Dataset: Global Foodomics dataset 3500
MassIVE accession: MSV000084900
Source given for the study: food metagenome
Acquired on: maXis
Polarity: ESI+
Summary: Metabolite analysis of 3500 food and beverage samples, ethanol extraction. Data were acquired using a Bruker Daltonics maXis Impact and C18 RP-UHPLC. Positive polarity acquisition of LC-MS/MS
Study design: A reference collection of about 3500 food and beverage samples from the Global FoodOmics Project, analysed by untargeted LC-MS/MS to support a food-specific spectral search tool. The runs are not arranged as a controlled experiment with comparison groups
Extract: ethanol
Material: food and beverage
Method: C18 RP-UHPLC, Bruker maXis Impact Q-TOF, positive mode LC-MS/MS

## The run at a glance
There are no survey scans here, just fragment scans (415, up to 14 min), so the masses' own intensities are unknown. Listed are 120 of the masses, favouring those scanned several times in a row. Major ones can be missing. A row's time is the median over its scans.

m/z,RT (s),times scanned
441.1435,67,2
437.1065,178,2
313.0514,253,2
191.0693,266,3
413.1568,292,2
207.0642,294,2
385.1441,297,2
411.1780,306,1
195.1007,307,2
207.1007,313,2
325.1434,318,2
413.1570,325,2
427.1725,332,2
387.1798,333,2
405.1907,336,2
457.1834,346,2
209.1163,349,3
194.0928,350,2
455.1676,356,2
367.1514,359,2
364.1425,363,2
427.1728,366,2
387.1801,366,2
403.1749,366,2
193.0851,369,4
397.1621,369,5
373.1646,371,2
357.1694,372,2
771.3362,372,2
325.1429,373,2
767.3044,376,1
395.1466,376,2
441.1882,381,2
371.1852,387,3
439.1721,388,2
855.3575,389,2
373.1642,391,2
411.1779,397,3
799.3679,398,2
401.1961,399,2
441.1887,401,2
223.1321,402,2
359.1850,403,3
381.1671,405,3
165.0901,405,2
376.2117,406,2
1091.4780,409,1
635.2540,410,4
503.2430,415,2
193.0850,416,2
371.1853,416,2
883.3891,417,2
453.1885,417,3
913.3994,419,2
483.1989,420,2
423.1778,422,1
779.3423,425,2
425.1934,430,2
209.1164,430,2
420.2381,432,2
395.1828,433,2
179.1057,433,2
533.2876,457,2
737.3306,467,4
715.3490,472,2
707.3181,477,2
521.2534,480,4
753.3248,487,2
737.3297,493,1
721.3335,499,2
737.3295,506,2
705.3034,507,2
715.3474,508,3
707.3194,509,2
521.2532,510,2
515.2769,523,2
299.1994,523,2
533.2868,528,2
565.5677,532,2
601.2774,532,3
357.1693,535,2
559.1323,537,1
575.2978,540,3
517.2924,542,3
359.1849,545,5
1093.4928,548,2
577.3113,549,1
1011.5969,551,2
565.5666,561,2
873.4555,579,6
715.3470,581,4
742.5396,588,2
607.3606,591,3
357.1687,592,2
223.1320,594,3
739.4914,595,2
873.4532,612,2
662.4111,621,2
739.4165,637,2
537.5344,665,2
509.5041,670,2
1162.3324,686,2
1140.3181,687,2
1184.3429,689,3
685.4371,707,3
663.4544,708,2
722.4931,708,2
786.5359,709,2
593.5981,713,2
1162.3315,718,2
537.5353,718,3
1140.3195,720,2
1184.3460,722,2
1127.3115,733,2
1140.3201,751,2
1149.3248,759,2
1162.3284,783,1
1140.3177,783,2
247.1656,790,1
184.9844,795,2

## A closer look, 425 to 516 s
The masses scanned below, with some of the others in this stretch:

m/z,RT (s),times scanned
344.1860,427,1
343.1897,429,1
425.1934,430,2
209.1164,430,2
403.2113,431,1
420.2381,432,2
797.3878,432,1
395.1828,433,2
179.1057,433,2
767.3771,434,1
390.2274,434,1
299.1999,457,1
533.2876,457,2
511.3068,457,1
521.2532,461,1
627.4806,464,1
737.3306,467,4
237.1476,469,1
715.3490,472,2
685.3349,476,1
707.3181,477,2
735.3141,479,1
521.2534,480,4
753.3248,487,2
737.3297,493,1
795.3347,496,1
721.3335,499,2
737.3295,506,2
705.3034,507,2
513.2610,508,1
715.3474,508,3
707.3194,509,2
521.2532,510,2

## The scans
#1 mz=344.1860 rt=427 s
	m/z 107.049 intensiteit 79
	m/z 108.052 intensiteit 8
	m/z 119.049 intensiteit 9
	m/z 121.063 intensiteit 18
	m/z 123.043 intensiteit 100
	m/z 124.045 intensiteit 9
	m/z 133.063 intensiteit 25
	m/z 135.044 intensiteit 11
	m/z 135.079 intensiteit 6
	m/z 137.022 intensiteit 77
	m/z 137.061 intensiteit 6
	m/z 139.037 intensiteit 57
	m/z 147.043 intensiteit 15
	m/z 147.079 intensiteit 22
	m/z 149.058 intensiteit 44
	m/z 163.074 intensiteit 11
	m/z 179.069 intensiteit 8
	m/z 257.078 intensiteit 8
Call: Best ion formula, uncertain: C20H26NO4+. Estimated probability 0.82.
Peak formulas, by exact mass: 107.049 = C7H7O+; 119.049 = C8H7O+; 121.063 = C8H9O+; 123.043 = C7H7O2+; 133.063 = C9H9O+; 135.044 = C8H7O2+; 135.079 = C9H11O+; 137.022 = C7H5O3+; 139.037 = C7H7O3+; 147.043 = C9H7O2+; 147.079 = C10H11O+; 149.058 = C9H9O2+; 163.074 = C10H11O2+; 179.069 = C10H11O3+; 257.078 = C15H13O4+

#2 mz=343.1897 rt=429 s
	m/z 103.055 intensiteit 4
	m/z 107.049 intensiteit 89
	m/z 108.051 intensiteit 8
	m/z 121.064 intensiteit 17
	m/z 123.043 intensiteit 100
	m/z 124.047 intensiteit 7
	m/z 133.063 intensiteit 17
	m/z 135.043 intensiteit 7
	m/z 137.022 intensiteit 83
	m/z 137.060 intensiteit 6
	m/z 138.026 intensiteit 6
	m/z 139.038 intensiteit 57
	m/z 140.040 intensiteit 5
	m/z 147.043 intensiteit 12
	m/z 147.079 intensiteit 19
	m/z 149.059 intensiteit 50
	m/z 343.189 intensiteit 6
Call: Ion formula C21H27O4+; adduct and structure open. Estimated probability 1.00.
Peak formulas, by exact mass: 103.055 = C8H7+; 107.049 = C7H7O+; 121.064 = C8H9O+; 123.043 = C7H7O2+; 133.063 = C9H9O+; 135.043 = C8H7O2+; 137.022 = C7H5O3+; 137.060 = C8H9O2+; 139.038 = C7H7O3+; 147.043 = C9H7O2+; 147.079 = C10H11O+; 149.059 = C9H9O2+; 343.189 = C21H27O4+ (precursor)

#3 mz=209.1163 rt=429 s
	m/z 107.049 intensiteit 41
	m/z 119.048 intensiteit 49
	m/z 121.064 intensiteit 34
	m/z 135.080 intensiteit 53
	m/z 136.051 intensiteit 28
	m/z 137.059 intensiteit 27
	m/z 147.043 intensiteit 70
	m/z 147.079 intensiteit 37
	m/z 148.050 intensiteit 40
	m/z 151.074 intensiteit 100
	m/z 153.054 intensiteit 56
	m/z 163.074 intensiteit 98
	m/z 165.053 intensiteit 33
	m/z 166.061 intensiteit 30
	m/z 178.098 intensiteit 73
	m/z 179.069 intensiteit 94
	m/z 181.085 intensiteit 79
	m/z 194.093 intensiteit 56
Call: Ion C12H17O3+, likely [M+H]+ of C12H16O3; structure open. Estimated probability 0.73.
Peak formulas, by exact mass: 107.049 = C7H7O+; 119.048 = C8H7O+; 121.064 = C8H9O+; 135.080 = C9H11O+; 136.051 = C8H8O2+•; 137.059 = C8H9O2+; 147.043 = C9H7O2+; 147.079 = C10H11O+; 148.050 = C9H8O2+•; 151.074 = C9H11O2+; 153.054 = C8H9O3+; 163.074 = C10H11O2+; 165.053 = C9H9O3+; 166.061 = C9H10O3+•; 178.098 = C11H14O2+•; 179.069 = C10H11O3+; 181.085 = C10H13O3+; 194.093 = C11H14O3+•
Possible structures for C12H16O3 [M+H]+ (probability): Isoelemicin, CC=Cc1cc(OC)c(OC)c(OC)c1, p=0.37; alpha-Asarone, CC=Cc1cc(OC)c(OC)cc1OC, p=0.17; other, p=0.46

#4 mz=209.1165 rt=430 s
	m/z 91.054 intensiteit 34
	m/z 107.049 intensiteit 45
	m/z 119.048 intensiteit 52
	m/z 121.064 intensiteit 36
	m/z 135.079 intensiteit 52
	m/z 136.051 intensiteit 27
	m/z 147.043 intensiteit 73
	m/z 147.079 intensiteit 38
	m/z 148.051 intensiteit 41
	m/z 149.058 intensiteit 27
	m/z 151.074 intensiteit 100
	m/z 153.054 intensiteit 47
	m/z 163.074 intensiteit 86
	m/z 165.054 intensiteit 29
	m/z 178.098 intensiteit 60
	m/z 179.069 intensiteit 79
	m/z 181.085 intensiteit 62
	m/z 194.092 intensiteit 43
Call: Ion C12H17O3+, likely [M+H]+ of C12H16O3; structure open. Estimated probability 0.73.
Peak formulas, by exact mass: 91.054 = C7H7+; 107.049 = C7H7O+; 119.048 = C8H7O+; 121.064 = C8H9O+; 135.079 = C9H11O+; 136.051 = C8H8O2+•; 147.043 = C9H7O2+; 147.079 = C10H11O+; 148.051 = C9H8O2+•; 149.058 = C9H9O2+; 151.074 = C9H11O2+; 153.054 = C8H9O3+; 163.074 = C10H11O2+; 165.054 = C9H9O3+; 178.098 = C11H14O2+•; 179.069 = C10H11O3+; 181.085 = C10H13O3+; 194.092 = C11H14O3+•
Possible structures for C12H16O3 [M+H]+ (probability): Isoelemicin, CC=Cc1cc(OC)c(OC)c(OC)c1, p=0.37; alpha-Asarone, CC=Cc1cc(OC)c(OC)cc1OC, p=0.17; other, p=0.46

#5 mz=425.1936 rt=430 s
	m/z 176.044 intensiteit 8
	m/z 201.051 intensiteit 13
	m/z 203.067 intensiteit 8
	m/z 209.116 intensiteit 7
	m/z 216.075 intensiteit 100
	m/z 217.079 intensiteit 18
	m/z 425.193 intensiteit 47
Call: Ion C23H30NaO6+, likely [M+Na]+ of C23H30O6; structure open. Estimated probability 0.98. Class: Benzene and substituted derivatives.
Peak formulas, by exact mass: 201.051 = C10H10NaO3+; 203.067 = C10H12NaO3+; 209.116 = C12H17O3+; 216.075 = C11H13NaO3+•; 425.193 = C23H30NaO6+ (precursor)
Possible structures for C23H30O6 [M+Na]+ (probability): C=CCc1cc(OC)c(OC(C)Cc2cc(OC)c(OC)c(OC)c2)c(OC)c1, p=0.48; C=CCc1cc(OC)c(OC(C)C(OCC)c2ccc(O)c(OC)c2)c(OC)c1, p=0.09; other, p=0.43

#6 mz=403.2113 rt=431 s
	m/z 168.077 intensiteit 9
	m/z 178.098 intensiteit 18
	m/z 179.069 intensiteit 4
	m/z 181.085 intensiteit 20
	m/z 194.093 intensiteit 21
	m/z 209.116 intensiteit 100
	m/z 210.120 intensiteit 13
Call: Elutes with scan 5, and the two masses fit one molecule, C23H30O6, as [M+Na]+ there and [M+H]+ here. That would make the ion C23H31O6+.
Peak formulas, by exact mass: 178.098 = C11H14O2+•; 179.069 = C10H11O3+; 181.085 = C10H13O3+; 194.093 = C11H14O3+•; 209.116 = C12H17O3+

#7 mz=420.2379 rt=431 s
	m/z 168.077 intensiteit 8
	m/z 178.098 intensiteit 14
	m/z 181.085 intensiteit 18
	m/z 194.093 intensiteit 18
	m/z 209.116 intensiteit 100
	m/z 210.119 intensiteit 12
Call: Appears at about the same time as scan 5, and the two masses fit one molecule, C23H30O6, as [M+Na]+ there and [M+NH4]+ here. So this ion is probably C23H34NO6+.
Peak formulas, by exact mass: 178.098 = C11H14O2+•; 181.085 = C10H13O3+; 194.093 = C11H14O3+•; 209.116 = C12H17O3+

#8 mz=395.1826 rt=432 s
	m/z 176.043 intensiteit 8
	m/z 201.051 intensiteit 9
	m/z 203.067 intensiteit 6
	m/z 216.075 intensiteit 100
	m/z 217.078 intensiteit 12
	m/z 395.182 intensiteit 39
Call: Tentatively C=CCc1cc(OC)c(OC(C)Cc2ccc(OC)c(OC)c2)c(OC)c1 (C22H28O5, [M+Na]+). Estimated probability 0.54.
Peak formulas, by exact mass: 201.051 = C10H10NaO3+; 203.067 = C10H12NaO3+; 216.075 = C11H13NaO3+•; 395.182 = C22H28NaO5+ (precursor)
Possible structures for C22H28O5 [M+Na]+ (probability): C=CCc1cc(OC)c(OC(C)Cc2ccc(OC)c(OC)c2)c(OC)c1, p=0.54; other, p=0.46

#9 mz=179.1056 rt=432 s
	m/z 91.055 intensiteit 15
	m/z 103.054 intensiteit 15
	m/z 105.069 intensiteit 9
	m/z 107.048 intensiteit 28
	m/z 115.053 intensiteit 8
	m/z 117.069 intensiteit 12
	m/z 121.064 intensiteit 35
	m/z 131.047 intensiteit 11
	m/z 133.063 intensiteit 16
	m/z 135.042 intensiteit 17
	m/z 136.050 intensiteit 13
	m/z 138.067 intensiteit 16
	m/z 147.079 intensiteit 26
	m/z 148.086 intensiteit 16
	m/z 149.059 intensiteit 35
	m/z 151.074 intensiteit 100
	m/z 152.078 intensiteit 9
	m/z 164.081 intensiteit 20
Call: Ion formula C11H15O2+; adduct and structure open. Estimated probability 1.00.
Peak formulas, by exact mass: 91.055 = C7H7+; 103.054 = C8H7+; 105.069 = C8H9+; 107.048 = C7H7O+; 115.053 = C9H7+; 117.069 = C9H9+; 121.064 = C8H9O+; 133.063 = C9H9O+; 135.042 = C8H7O2+; 136.050 = C8H8O2+•; 138.067 = C8H10O2+•; 147.079 = C10H11O+; 149.059 = C9H9O2+; 151.074 = C9H11O2+; 164.081 = C10H12O2+•

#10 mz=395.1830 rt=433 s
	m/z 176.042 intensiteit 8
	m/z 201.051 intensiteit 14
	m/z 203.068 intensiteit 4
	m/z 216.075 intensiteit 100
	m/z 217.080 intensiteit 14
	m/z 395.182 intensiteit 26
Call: Tentatively C=CCc1cc(OC)c(OC(C)Cc2ccc(OC)c(OC)c2)c(OC)c1 (C22H28O5, [M+Na]+). Estimated probability 0.54.
Peak formulas, by exact mass: 201.051 = C10H10NaO3+; 216.075 = C11H13NaO3+•; 395.182 = C22H28NaO5+ (precursor)
Possible structures for C22H28O5 [M+Na]+ (probability): C=CCc1cc(OC)c(OC(C)Cc2ccc(OC)c(OC)c2)c(OC)c1, p=0.54; other, p=0.46

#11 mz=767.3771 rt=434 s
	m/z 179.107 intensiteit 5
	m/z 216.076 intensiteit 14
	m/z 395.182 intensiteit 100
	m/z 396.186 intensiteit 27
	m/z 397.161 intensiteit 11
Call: Elutes with scan 8, and together they fit one molecule, C22H28O5, as [M+Na]+ there and [2M+Na]+ here. [2M+Na]+ of C22H28O5; a weak lead is C=CCc1cc(OC)c(OC(C)Cc2ccc(OC)c(OC)c2)c(OC)c1 or something close to it. Estimated probability 0.50. Class: Benzene and substituted derivatives. Another ion of the same compound would help confirm this.
Peak formulas, by exact mass: 179.107 = C11H15O2+

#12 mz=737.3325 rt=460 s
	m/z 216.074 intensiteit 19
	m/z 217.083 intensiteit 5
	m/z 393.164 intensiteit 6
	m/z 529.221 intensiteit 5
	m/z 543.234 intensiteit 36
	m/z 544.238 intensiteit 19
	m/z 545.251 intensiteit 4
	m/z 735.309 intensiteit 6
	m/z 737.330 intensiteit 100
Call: Ion C42H50NaO10+, likely [M+Na]+ of C42H50O10; structure open. Estimated probability 0.73.
Peak formulas, by exact mass: 216.074 = C11H13NaO3+•; 544.238 = C31H37NaO7+•; 737.330 = C42H50NaO10+ (precursor)

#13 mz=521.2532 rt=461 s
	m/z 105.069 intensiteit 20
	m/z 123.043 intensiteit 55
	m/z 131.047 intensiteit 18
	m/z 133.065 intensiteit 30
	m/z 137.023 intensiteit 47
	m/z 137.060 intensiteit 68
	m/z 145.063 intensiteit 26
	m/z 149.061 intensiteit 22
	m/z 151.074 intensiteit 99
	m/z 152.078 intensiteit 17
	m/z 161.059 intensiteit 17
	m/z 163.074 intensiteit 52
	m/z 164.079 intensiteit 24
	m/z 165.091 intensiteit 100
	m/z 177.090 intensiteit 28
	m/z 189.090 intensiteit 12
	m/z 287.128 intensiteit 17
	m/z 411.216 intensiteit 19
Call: Ion C31H37O7+, likely [M+H]+ of C31H36O7; structure open. Estimated probability 0.83.
Peak formulas, by exact mass: 105.069 = C8H9+; 123.043 = C7H7O2+; 131.047 = C9H7O+; 133.065 = C9H9O+; 137.023 = C7H5O3+; 137.060 = C8H9O2+; 151.074 = C9H11O2+; 161.059 = C10H9O2+; 163.074 = C10H11O2+; 165.091 = C10H13O2+; 177.090 = C11H13O2+; 189.090 = C12H13O2+; 287.128 = C17H19O4+; 411.216 = C25H31O5+

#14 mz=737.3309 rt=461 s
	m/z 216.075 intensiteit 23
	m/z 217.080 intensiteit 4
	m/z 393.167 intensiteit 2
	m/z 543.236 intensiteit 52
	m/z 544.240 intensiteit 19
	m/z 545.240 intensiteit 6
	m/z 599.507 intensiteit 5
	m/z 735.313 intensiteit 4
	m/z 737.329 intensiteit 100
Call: Ion C42H50NaO10+, likely [M+Na]+ of C42H50O10; structure open. Estimated probability 0.73.
Peak formulas, by exact mass: 216.075 = C11H13NaO3+•; 737.329 = C42H50NaO10+ (precursor)

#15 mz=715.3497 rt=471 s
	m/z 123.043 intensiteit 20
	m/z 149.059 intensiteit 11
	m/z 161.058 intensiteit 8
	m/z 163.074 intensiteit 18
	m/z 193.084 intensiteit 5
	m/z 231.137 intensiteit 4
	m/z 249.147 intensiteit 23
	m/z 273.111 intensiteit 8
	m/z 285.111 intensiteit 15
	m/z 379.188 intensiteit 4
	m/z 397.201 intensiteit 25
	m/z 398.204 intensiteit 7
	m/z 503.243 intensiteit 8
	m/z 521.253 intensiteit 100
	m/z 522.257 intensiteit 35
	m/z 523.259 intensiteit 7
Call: Best ion formula, uncertain: C42H51O10+. Estimated probability 0.68.
Peak formulas, by exact mass: 123.043 = C7H7O2+; 149.059 = C9H9O2+; 161.058 = C10H9O2+; 163.074 = C10H11O2+; 193.084 = C11H13O3+; 231.137 = C15H19O2+; 249.147 = C15H21O3+; 273.111 = C16H17O4+; 285.111 = C17H17O4+; 379.188 = C24H27O4+; 397.201 = C24H29O5+; 503.243 = C31H35O6+; 521.253 = C31H37O7+

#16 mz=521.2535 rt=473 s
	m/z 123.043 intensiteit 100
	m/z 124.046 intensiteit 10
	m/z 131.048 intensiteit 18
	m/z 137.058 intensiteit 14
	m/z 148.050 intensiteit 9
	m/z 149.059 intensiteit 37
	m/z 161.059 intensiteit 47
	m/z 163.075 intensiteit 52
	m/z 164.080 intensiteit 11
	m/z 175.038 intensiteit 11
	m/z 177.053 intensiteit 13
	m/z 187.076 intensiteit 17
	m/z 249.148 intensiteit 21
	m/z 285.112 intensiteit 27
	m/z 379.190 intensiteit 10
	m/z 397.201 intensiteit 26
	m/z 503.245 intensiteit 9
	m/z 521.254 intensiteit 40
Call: Best ion formula, uncertain: C31H37O7+. Estimated probability 0.69.
Peak formulas, by exact mass: 123.043 = C7H7O2+; 131.048 = C9H7O+; 137.058 = C8H9O2+; 149.059 = C9H9O2+; 161.059 = C10H9O2+; 163.075 = C10H11O2+; 175.038 = C10H7O3+; 177.053 = C10H9O3+; 249.148 = C15H21O3+; 285.112 = C17H17O4+; 379.190 = C24H27O4+; 397.201 = C24H29O5+; 521.254 = C31H37O7+ (precursor)

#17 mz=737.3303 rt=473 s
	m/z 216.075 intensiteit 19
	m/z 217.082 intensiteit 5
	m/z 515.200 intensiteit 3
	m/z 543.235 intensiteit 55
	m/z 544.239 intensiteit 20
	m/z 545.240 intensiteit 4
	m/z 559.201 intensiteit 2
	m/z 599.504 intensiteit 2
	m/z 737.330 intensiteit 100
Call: Ion C42H50NaO10+, likely [M+Na]+ of C42H50O10; structure open. Estimated probability 0.72.
Peak formulas, by exact mass: 216.075 = C11H13NaO3+•; 217.082 = C11H14NaO3+; 737.330 = C42H50NaO10+ (precursor)

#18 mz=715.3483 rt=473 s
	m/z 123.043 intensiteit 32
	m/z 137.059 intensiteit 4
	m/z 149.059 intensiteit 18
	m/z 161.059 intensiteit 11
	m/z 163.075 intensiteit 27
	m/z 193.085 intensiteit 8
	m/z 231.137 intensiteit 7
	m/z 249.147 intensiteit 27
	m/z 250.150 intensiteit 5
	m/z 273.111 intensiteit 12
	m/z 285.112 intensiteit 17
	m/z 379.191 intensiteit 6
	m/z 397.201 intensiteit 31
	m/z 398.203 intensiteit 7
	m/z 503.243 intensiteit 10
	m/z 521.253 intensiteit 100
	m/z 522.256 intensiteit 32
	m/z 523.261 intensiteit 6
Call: Best ion formula, uncertain: C42H51O10+. Estimated probability 0.68.
Peak formulas, by exact mass: 123.043 = C7H7O2+; 137.059 = C8H9O2+; 149.059 = C9H9O2+; 161.059 = C10H9O2+; 163.075 = C10H11O2+; 193.085 = C11H13O3+; 231.137 = C15H19O2+; 249.147 = C15H21O3+; 273.111 = C16H17O4+; 285.112 = C17H17O4+; 379.191 = C24H27O4+; 397.201 = C24H29O5+; 503.243 = C31H35O6+; 521.253 = C31H37O7+

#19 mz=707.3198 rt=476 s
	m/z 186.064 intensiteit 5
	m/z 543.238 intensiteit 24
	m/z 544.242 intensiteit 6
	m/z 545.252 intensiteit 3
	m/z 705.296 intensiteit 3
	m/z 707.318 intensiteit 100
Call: Formula candidates: C41H48NaO9+, score 0.09.

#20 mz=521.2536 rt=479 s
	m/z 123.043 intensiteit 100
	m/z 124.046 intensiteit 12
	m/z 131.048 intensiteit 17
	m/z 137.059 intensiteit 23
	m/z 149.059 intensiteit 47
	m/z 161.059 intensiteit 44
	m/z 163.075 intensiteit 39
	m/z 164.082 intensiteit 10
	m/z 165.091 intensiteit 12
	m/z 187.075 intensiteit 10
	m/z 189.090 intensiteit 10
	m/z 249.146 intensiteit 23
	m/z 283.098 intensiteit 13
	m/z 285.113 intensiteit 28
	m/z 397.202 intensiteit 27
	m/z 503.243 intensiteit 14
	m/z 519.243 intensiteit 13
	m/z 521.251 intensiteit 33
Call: Best ion formula, uncertain: C31H37O7+. Estimated probability 0.69.
Peak formulas, by exact mass: 123.043 = C7H7O2+; 131.048 = C9H7O+; 137.059 = C8H9O2+; 149.059 = C9H9O2+; 161.059 = C10H9O2+; 163.075 = C10H11O2+; 165.091 = C10H13O2+; 187.075 = C12H11O2+; 189.090 = C12H13O2+; 249.146 = C15H21O3+; 285.113 = C17H17O4+; 397.202 = C24H29O5+; 503.243 = C31H35O6+; 521.251 = C31H37O7+ (precursor)

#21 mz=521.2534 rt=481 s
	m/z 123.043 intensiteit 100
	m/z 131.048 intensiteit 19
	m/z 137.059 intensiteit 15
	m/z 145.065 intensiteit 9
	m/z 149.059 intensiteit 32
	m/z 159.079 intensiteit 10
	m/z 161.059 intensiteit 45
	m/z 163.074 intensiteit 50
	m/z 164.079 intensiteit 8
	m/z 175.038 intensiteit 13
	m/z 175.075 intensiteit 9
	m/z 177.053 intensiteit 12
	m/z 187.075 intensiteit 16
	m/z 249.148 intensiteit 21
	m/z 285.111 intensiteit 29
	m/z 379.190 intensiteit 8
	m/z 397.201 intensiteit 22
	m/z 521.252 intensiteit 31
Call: Best ion formula, uncertain: C31H37O7+. Estimated probability 0.69.
Peak formulas, by exact mass: 123.043 = C7H7O2+; 131.048 = C9H7O+; 137.059 = C8H9O2+; 145.065 = C10H9O+; 149.059 = C9H9O2+; 159.079 = C11H11O+; 161.059 = C10H9O2+; 163.074 = C10H11O2+; 175.038 = C10H7O3+; 175.075 = C11H11O2+; 177.053 = C10H9O3+; 187.075 = C12H11O2+; 249.148 = C15H21O3+; 285.111 = C17H17O4+; 379.190 = C24H27O4+; 397.201 = C24H29O5+; 521.252 = C31H37O7+ (precursor)

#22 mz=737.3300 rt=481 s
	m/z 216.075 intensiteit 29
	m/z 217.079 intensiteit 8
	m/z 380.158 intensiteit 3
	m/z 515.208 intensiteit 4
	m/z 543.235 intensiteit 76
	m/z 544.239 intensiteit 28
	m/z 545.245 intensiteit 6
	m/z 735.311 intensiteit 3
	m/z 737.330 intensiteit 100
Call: Ion C42H50NaO10+, likely [M+Na]+ of C42H50O10; structure open. Estimated probability 0.72.
Peak formulas, by exact mass: 216.075 = C11H13NaO3+•; 515.208 = C31H31O7+; 545.245 = C31H38NaO7+; 737.330 = C42H50NaO10+ (precursor)

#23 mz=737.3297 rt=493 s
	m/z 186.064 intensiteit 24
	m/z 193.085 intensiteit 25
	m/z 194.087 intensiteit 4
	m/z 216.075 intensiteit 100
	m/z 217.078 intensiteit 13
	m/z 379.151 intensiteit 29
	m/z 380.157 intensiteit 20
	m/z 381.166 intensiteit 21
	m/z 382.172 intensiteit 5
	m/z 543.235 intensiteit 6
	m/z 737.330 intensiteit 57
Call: Best ion formula, uncertain: C42H50NaO10+. This scan alone may not settle the call. Estimated probability 0.68.
Peak formulas, by exact mass: 186.064 = C10H11NaO2+•; 193.085 = C11H13O3+; 216.075 = C11H13NaO3+•; 737.330 = C42H50NaO10+ (precursor)

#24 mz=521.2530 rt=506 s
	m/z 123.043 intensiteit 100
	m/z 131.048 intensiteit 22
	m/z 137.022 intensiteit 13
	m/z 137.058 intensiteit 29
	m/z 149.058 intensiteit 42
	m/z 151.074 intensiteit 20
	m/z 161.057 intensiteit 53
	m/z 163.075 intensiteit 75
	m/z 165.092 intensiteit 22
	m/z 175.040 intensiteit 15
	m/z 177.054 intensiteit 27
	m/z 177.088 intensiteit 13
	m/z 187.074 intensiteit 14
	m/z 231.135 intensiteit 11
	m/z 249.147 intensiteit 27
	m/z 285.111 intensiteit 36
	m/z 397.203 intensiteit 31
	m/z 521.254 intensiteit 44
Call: Best ion formula, uncertain: C31H37O7+. Estimated probability 0.69.
Peak formulas, by exact mass: 123.043 = C7H7O2+; 131.048 = C9H7O+; 137.022 = C7H5O3+; 137.058 = C8H9O2+; 149.058 = C9H9O2+; 151.074 = C9H11O2+; 163.075 = C10H11O2+; 177.054 = C10H9O3+; 187.074 = C12H11O2+; 249.147 = C15H21O3+; 285.111 = C17H17O4+; 521.254 = C31H37O7+ (precursor)

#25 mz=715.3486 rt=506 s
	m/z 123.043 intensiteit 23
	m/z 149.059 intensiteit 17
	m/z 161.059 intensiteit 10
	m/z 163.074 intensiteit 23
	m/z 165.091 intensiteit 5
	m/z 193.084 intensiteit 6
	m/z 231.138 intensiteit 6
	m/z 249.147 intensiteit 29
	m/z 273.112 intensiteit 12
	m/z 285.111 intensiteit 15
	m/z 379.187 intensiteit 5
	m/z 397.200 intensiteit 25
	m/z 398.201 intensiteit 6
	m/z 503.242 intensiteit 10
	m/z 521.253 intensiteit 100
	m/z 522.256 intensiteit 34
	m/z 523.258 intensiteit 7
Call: Best ion formula, uncertain: C42H51O10+. Estimated probability 0.68.
Peak formulas, by exact mass: 123.043 = C7H7O2+; 149.059 = C9H9O2+; 161.059 = C10H9O2+; 163.074 = C10H11O2+; 165.091 = C10H13O2+; 193.084 = C11H13O3+; 231.138 = C15H19O2+; 249.147 = C15H21O3+; 273.112 = C16H17O4+; 285.111 = C17H17O4+; 379.187 = C24H27O4+; 397.200 = C24H29O5+; 503.242 = C31H35O6+; 521.253 = C31H37O7+

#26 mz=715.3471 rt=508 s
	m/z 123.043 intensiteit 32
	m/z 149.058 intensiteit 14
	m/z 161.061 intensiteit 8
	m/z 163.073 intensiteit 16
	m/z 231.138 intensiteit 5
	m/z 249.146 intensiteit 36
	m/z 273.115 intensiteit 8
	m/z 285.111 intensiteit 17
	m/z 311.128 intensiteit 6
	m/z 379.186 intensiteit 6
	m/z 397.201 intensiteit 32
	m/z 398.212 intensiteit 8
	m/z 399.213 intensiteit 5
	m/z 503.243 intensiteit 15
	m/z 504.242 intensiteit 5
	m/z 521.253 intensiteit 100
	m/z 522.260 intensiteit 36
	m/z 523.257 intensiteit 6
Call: Best ion formula, uncertain: C42H51O10+. Estimated probability 0.68.
Peak formulas, by exact mass: 123.043 = C7H7O2+; 149.058 = C9H9O2+; 231.138 = C15H19O2+; 249.146 = C15H21O3+; 273.115 = C9H21O9+; 285.111 = C17H17O4+; 311.128 = C19H19O4+; 379.186 = C24H27O4+; 397.201 = C24H29O5+; 399.213 = C24H31O5+; 503.243 = C31H35O6+; 521.253 = C31H37O7+; 522.260 = C31H38O7+•

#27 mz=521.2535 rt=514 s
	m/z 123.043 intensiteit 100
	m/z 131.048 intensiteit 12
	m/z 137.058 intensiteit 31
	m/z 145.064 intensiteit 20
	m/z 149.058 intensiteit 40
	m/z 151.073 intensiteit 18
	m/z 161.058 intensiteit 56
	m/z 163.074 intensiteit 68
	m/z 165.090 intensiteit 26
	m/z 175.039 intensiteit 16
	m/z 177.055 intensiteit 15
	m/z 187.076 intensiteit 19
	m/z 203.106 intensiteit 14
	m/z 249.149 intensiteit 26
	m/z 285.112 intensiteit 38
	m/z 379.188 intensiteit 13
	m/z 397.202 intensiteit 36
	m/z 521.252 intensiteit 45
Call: Best ion formula, uncertain: C31H37O7+. Estimated probability 0.69.
Peak formulas, by exact mass: 123.043 = C7H7O2+; 131.048 = C9H7O+; 137.058 = C8H9O2+; 145.064 = C10H9O+; 149.058 = C9H9O2+; 161.058 = C10H9O2+; 163.074 = C10H11O2+; 165.090 = C10H13O2+; 175.039 = C10H7O3+; 177.055 = C10H9O3+; 187.076 = C12H11O2+; 203.106 = C13H15O2+; 249.149 = C15H21O3+; 285.112 = C17H17O4+; 379.188 = C24H27O4+; 397.202 = C24H29O5+; 521.252 = C31H37O7+ (precursor)

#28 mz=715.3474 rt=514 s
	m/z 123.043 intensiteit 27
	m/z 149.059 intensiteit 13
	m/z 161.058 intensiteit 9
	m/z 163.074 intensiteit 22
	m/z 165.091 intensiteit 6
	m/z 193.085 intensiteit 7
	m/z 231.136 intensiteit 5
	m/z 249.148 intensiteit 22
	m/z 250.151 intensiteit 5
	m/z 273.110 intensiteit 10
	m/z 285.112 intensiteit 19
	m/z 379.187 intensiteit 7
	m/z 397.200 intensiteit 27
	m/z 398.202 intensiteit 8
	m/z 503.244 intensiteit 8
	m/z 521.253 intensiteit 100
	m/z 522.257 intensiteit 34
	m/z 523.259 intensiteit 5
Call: Best ion formula, uncertain: C42H51O10+. Estimated probability 0.68.
Peak formulas, by exact mass: 123.043 = C7H7O2+; 149.059 = C9H9O2+; 161.058 = C10H9O2+; 163.074 = C10H11O2+; 165.091 = C10H13O2+; 193.085 = C11H13O3+; 231.136 = C15H19O2+; 249.148 = C15H21O3+; 273.110 = C16H17O4+; 285.112 = C17H17O4+; 379.187 = C24H27O4+; 397.200 = C24H29O5+; 503.244 = C31H35O6+; 521.253 = C31H37O7+

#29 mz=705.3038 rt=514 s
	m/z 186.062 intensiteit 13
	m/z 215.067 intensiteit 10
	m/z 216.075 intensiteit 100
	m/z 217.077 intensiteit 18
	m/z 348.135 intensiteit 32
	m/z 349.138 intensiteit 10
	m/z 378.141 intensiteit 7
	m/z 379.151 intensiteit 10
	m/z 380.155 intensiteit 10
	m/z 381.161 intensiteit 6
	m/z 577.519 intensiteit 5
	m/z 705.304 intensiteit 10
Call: Not annotated.

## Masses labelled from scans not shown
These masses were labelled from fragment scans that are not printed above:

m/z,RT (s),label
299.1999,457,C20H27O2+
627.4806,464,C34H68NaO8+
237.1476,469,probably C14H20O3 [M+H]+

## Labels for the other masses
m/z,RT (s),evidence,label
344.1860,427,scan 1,tentatively C20H26NO4+
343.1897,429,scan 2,C21H27O4+
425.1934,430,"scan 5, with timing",probably [M+Na]+ of the molecule that gives 420.2381 (C23H30O6)
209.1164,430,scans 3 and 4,probably C12H16O3 [M+H]+
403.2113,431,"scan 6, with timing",probably [M+H]+ of the molecule that gives 420.2381 (C23H30O6)
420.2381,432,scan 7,probably C23H30O6 [M+NH4]+
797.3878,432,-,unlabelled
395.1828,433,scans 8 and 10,"tentatively C=CCc1cc(OC)c(OC(C)Cc2ccc(OC)c(OC)c2)c(OC)c1, C22H28O5 [M+Na]+"
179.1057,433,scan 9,C11H15O2+
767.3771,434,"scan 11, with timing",probably [2M+Na]+ of the molecule that gives 395.1828 (tentatively C=CCc1cc(OC)c(OC(C)Cc2ccc(OC)c(OC)c2)c(OC)c1)
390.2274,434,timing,probably [M+NH4]+ of the molecule that gives 395.1828 (tentatively C=CCc1cc(OC)c(OC(C)Cc2ccc(OC)c(OC)c2)c(OC)c1)
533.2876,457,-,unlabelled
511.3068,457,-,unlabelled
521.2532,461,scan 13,probably C31H36O7 [M+H]+
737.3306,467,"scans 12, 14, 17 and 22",probably C42H50O10 [M+Na]+
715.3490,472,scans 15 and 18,tentatively C42H51O10+
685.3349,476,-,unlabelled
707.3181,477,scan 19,unlabelled
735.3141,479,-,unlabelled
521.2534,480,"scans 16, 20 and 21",tentatively C31H37O7+
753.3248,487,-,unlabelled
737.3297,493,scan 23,tentatively C42H50NaO10+
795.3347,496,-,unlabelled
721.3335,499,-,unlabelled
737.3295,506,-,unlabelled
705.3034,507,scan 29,unlabelled
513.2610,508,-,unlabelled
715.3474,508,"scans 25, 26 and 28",tentatively C42H51O10+
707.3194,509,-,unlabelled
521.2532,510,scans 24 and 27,tentatively C31H37O7+

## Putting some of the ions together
- At 432 s, 3 masses probably come from one molecule, C23H30O6: 420.2381 [M+NH4]+, 403.2113 [M+H]+ and 425.1934 [M+Na]+.
- At 433 s, 3 masses probably come from one molecule, tentatively C=CCc1cc(OC)c(OC(C)Cc2ccc(OC)c(OC)c2)c(OC)c1 (C22H28O5): 395.1828 [M+Na]+, 390.2274 [M+NH4]+ and 767.3771 [2M+Na]+.